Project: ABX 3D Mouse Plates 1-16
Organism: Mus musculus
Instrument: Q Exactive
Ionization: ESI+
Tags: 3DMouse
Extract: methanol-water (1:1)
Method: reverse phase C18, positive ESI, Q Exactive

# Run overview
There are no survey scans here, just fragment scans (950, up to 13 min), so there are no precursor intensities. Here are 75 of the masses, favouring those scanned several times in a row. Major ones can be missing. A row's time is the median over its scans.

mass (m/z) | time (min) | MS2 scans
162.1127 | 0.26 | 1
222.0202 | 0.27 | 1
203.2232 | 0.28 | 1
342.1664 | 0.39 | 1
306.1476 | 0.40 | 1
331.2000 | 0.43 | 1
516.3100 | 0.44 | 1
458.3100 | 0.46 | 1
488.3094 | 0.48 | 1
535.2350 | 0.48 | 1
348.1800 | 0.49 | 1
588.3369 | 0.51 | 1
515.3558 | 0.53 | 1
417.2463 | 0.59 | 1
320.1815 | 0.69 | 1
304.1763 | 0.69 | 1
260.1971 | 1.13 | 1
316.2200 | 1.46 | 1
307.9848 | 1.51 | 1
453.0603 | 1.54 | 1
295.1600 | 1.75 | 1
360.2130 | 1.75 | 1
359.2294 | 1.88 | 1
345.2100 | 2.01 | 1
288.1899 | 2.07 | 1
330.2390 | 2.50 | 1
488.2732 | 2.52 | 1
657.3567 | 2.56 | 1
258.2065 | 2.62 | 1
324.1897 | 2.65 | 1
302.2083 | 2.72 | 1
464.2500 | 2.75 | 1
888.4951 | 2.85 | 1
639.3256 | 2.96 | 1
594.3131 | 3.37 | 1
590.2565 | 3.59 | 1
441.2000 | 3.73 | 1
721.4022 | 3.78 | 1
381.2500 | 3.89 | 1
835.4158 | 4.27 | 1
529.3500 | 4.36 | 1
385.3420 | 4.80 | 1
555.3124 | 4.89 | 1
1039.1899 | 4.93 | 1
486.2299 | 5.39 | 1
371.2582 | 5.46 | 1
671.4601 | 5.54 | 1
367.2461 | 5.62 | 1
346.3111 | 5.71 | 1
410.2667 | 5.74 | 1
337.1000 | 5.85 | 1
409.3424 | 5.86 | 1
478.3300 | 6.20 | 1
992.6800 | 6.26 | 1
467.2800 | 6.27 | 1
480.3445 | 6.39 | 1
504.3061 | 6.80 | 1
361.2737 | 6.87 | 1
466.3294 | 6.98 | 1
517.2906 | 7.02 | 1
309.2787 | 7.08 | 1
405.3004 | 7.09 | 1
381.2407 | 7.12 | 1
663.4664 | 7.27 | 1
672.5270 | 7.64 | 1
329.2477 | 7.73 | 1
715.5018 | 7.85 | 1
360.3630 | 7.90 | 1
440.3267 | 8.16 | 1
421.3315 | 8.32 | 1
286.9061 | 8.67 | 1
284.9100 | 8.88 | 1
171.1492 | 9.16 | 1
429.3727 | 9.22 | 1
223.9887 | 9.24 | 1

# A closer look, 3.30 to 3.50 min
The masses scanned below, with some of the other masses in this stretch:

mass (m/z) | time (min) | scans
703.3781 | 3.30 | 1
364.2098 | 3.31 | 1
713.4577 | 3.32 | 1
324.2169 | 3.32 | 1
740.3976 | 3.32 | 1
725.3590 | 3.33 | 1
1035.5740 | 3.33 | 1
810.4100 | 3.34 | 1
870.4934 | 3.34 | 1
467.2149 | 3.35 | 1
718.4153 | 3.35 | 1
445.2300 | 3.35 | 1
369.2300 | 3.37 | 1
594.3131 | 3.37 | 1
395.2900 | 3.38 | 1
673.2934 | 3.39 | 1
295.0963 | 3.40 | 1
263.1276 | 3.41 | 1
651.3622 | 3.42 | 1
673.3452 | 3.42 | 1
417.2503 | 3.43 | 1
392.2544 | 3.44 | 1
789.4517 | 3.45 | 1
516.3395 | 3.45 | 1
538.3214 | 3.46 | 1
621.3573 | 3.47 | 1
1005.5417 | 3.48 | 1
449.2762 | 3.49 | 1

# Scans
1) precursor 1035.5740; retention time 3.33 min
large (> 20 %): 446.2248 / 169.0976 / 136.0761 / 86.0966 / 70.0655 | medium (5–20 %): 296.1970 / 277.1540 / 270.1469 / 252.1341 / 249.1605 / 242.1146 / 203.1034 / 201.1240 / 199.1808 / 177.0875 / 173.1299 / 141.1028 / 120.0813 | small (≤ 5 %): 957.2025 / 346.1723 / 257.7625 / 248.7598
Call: Fragments: 169.0976 C8H13N2O2+, 86.0966 C5H12N+, 70.0655 C4H8N+. Ion C48H79N10O15+, likely [M+H]+ of C48H78N10O15; structure open.

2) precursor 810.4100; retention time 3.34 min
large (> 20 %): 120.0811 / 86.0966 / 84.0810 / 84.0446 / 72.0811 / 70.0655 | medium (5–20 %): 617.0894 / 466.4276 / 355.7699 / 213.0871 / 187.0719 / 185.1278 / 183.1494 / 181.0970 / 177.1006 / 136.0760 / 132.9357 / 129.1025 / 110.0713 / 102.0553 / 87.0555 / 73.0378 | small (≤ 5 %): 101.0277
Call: Best ion formula, uncertain: C37H57N9NaO10+. Another ion of the same compound would help confirm this.

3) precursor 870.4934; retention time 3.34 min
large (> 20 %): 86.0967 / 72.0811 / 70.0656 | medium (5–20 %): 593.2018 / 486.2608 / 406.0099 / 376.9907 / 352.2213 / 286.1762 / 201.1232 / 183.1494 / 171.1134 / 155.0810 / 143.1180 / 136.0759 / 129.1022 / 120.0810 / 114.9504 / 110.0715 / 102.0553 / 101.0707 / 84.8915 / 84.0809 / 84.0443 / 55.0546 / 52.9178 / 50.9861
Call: Best ion formula, uncertain: C39H68N9O13+. Another ion of the same compound would help confirm this.

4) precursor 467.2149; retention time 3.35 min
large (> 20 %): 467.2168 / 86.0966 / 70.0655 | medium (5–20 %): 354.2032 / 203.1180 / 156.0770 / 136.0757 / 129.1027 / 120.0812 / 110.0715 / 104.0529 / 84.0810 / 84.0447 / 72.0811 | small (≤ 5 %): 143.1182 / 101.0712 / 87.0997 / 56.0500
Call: [M+Na]+ of C24H32N2O6; best candidate, uncertain: JBIR-94, COc1cc(CCC(=O)NCCCCNC(=O)CCc2ccc(O)c(OC)c2)ccc1O. Another ion of the same compound would help confirm this.

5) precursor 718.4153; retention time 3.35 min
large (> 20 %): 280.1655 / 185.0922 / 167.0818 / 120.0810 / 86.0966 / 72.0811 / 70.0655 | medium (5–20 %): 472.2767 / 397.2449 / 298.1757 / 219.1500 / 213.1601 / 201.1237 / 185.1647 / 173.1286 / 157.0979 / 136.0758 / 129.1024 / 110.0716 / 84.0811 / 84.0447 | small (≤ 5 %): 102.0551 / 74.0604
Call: Ion C35H56N7O9+, likely [M+H]+ of C35H55N7O9; structure open.

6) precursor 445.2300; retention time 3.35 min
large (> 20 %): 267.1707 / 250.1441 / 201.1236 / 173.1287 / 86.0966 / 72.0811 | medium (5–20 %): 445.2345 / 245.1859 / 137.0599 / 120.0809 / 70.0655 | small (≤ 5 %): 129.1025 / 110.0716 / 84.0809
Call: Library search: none. Ranked ion formulas (unconfirmed): C19H33N4O8+ 0.14. By mass alone: 173.1287 C8H17N2O2+, 120.0809 C8H10N+, 86.0966 C5H12N+, 72.0811 C4H10N+, 70.0655 C4H8N+.

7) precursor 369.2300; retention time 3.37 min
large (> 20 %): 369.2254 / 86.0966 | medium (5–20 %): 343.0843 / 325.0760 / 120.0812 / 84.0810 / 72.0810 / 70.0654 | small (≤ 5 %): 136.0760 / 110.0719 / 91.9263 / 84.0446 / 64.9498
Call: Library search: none. Ranked ion formulas (unconfirmed): C19H34N2O3P+ 0.12. By mass alone: 120.0812 C8H10N+, 86.0966 C5H12N+, 84.0810 C5H10N+, 72.0810 C4H10N+, 70.0654 C4H8N+.

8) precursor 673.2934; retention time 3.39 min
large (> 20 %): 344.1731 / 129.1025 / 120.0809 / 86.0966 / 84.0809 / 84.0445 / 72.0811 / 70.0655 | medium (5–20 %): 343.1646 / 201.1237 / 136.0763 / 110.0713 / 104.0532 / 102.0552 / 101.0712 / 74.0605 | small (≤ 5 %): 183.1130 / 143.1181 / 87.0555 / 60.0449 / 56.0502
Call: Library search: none. Ranked ion formulas (unconfirmed): C29H45N4O14+ 0.14. By mass alone: 129.1025 C6H13N2O+, 120.0809 C8H10N+, 86.0966 C5H12N+, 72.0811 C4H10N+, 70.0655 C4H8N+.

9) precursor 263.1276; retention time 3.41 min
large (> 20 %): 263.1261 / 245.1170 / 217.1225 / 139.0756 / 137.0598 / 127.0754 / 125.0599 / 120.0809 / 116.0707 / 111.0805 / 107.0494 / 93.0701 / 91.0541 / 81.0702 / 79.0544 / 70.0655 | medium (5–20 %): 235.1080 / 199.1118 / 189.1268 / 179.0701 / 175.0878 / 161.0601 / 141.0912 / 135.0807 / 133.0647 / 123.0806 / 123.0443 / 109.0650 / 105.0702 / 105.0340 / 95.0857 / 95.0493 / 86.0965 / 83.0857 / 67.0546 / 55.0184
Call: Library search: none. No formula scored well. Mass differences fit H2O to 245.1170, CH2O2 to 217.1225, CH2O2 + H2O to 199.1118. By mass alone: 127.0754 C7H11O2+, 120.0809 C8H10N+, 111.0805 C7H11O+, 93.0701 C7H9+, 70.0655 C4H8N+.

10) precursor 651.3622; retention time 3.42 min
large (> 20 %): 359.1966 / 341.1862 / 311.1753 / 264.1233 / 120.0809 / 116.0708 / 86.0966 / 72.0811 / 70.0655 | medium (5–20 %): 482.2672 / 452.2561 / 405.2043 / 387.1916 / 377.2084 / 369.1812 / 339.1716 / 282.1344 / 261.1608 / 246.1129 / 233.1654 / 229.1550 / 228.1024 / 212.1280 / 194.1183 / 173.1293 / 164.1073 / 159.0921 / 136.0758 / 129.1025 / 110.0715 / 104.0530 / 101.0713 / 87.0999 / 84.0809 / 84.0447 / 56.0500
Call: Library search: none. No formula scored well. By mass alone: 120.0809 C8H10N+, 116.0708 C5H10NO2+, 86.0966 C5H12N+, 72.0811 C4H10N+, 70.0655 C4H8N+.

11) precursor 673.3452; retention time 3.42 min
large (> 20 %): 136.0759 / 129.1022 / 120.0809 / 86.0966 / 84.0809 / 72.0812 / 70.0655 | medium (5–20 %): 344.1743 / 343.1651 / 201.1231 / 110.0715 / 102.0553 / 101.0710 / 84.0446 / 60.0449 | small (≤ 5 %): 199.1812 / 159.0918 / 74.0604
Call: Best ion formula, uncertain: C32H50N4NaO10+. This scan alone may not settle the call.

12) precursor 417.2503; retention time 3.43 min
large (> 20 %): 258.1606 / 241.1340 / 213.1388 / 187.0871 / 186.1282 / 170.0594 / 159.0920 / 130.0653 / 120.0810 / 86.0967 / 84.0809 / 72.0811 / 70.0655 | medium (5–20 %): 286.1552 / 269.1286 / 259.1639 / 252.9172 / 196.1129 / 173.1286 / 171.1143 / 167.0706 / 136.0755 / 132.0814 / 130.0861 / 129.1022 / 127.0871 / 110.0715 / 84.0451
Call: Tentatively CCC(C)C(NC(=O)C(NC(=O)C(N)Cc1c[nH]c2ccccc12)C(C)C)C(=O)O or a related isomer (C22H32N4O4, [M+H]+).
Chance of each structure for C22H32N4O4 [M+H]+:
CCC(C)C(NC(=O)C(NC(=O)C(N)Cc1c[nH]c2ccccc12)C(C)C)C(=O)O 37%
CC(C)CC(NC(=O)C(NC(=O)C(N)Cc1c[nH]c2ccccc12)C(C)C)C(=O)O 17%
none of these 46%

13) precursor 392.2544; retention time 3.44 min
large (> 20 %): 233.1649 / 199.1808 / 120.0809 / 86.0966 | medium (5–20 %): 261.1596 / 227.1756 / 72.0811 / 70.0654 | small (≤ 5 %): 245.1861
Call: Ion C21H34N3O4+, likely [M+H]+ of C21H33N3O4; structure open. Likely class: Polypeptides.
Chance of each structure for C21H33N3O4 [M+H]+:
Leu-Leu-Phe, CC(C)CC(N)C(=O)NC(CC(C)C)C(=O)NC(Cc1ccccc1)C(=O)O 14%
Ile-Leu-Phe, CCC(C)C(N)C(=O)NC(CC(C)C)C(=O)NC(Cc1ccccc1)C(=O)O 5%
Ile-Ile-Phe, CCC(C)C(N)C(=O)NC(C(=O)NC(Cc1ccccc1)C(=O)O)C(C)CC 4%
Leu-Ile-Phe, CCC(C)C(NC(=O)C(N)CC(C)C)C(=O)NC(Cc1ccccc1)C(=O)O 3%
none of these 74%

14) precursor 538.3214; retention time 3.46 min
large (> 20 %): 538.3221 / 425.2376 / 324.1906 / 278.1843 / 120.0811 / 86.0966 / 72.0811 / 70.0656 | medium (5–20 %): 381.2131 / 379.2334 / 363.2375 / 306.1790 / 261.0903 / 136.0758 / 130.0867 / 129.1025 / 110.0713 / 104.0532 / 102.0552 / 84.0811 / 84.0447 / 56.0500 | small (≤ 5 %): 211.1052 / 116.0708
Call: Ion C24H45N5NaO7+, likely [M+Na]+ of C24H45N5O7; structure open.

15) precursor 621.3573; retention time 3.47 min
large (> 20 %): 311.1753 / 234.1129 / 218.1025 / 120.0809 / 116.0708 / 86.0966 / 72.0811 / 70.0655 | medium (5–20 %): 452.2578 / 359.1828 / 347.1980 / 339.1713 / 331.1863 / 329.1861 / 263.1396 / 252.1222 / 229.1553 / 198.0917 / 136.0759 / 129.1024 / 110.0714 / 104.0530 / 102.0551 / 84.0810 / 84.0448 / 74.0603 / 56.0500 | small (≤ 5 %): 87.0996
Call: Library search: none. Ranked ion formulas (unconfirmed): C28H50N6NaO8+ 0.09. By mass alone: 120.0809 C8H10N+, 116.0708 C5H10NO2+, 86.0966 C5H12N+, 72.0811 C4H10N+, 70.0655 C4H8N+.

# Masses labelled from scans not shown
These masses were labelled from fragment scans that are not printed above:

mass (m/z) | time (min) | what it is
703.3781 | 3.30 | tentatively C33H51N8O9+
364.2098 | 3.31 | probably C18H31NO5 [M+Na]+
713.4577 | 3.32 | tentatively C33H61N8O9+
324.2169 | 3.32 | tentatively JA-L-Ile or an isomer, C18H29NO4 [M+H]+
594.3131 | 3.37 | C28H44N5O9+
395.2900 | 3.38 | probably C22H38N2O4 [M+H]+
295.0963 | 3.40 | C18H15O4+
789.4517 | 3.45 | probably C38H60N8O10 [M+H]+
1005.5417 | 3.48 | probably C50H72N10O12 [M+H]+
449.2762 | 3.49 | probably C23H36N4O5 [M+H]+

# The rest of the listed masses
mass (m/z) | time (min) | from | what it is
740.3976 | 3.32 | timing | probably [M+Na]+ of the molecule that gives 718.4153 (C35H55N7O9)
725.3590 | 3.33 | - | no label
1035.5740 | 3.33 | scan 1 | probably C48H78N10O15 [M+H]+
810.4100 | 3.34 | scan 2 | tentatively C37H57N9NaO10+
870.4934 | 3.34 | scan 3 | tentatively C39H68N9O13+
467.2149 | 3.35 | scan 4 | tentatively JBIR-94, C24H32N2O6 [M+Na]+
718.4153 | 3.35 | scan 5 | probably C35H55N7O9 [M+H]+
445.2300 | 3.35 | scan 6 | no label
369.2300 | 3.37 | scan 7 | no label
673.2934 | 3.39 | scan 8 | no label
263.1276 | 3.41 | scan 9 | no label
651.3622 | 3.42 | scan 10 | no label
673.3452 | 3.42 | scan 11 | tentatively C32H50N4NaO10+
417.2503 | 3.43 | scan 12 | tentatively CCC(C)C(NC(=O)C(NC(=O)C(N)Cc1c[nH]c2ccccc12)C(C)C)C(=O)O or an isomer, C22H32N4O4 [M+H]+
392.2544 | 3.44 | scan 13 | probably C21H33N3O4 [M+H]+
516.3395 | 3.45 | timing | probably [M+H]+ of the molecule that gives 538.3214 (C24H45N5O7)
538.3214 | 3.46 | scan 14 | probably C24H45N5O7 [M+Na]+
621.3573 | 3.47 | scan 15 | no label

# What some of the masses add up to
- At 3.35 min, 2 masses probably come from one molecule, C35H55N7O9: 718.4153 [M+H]+ and 740.3976 [M+Na]+.
- At 3.46 min, 2 masses probably come from one molecule, C24H45N5O7: 538.3214 [M+Na]+ and 516.3395 [M+H]+.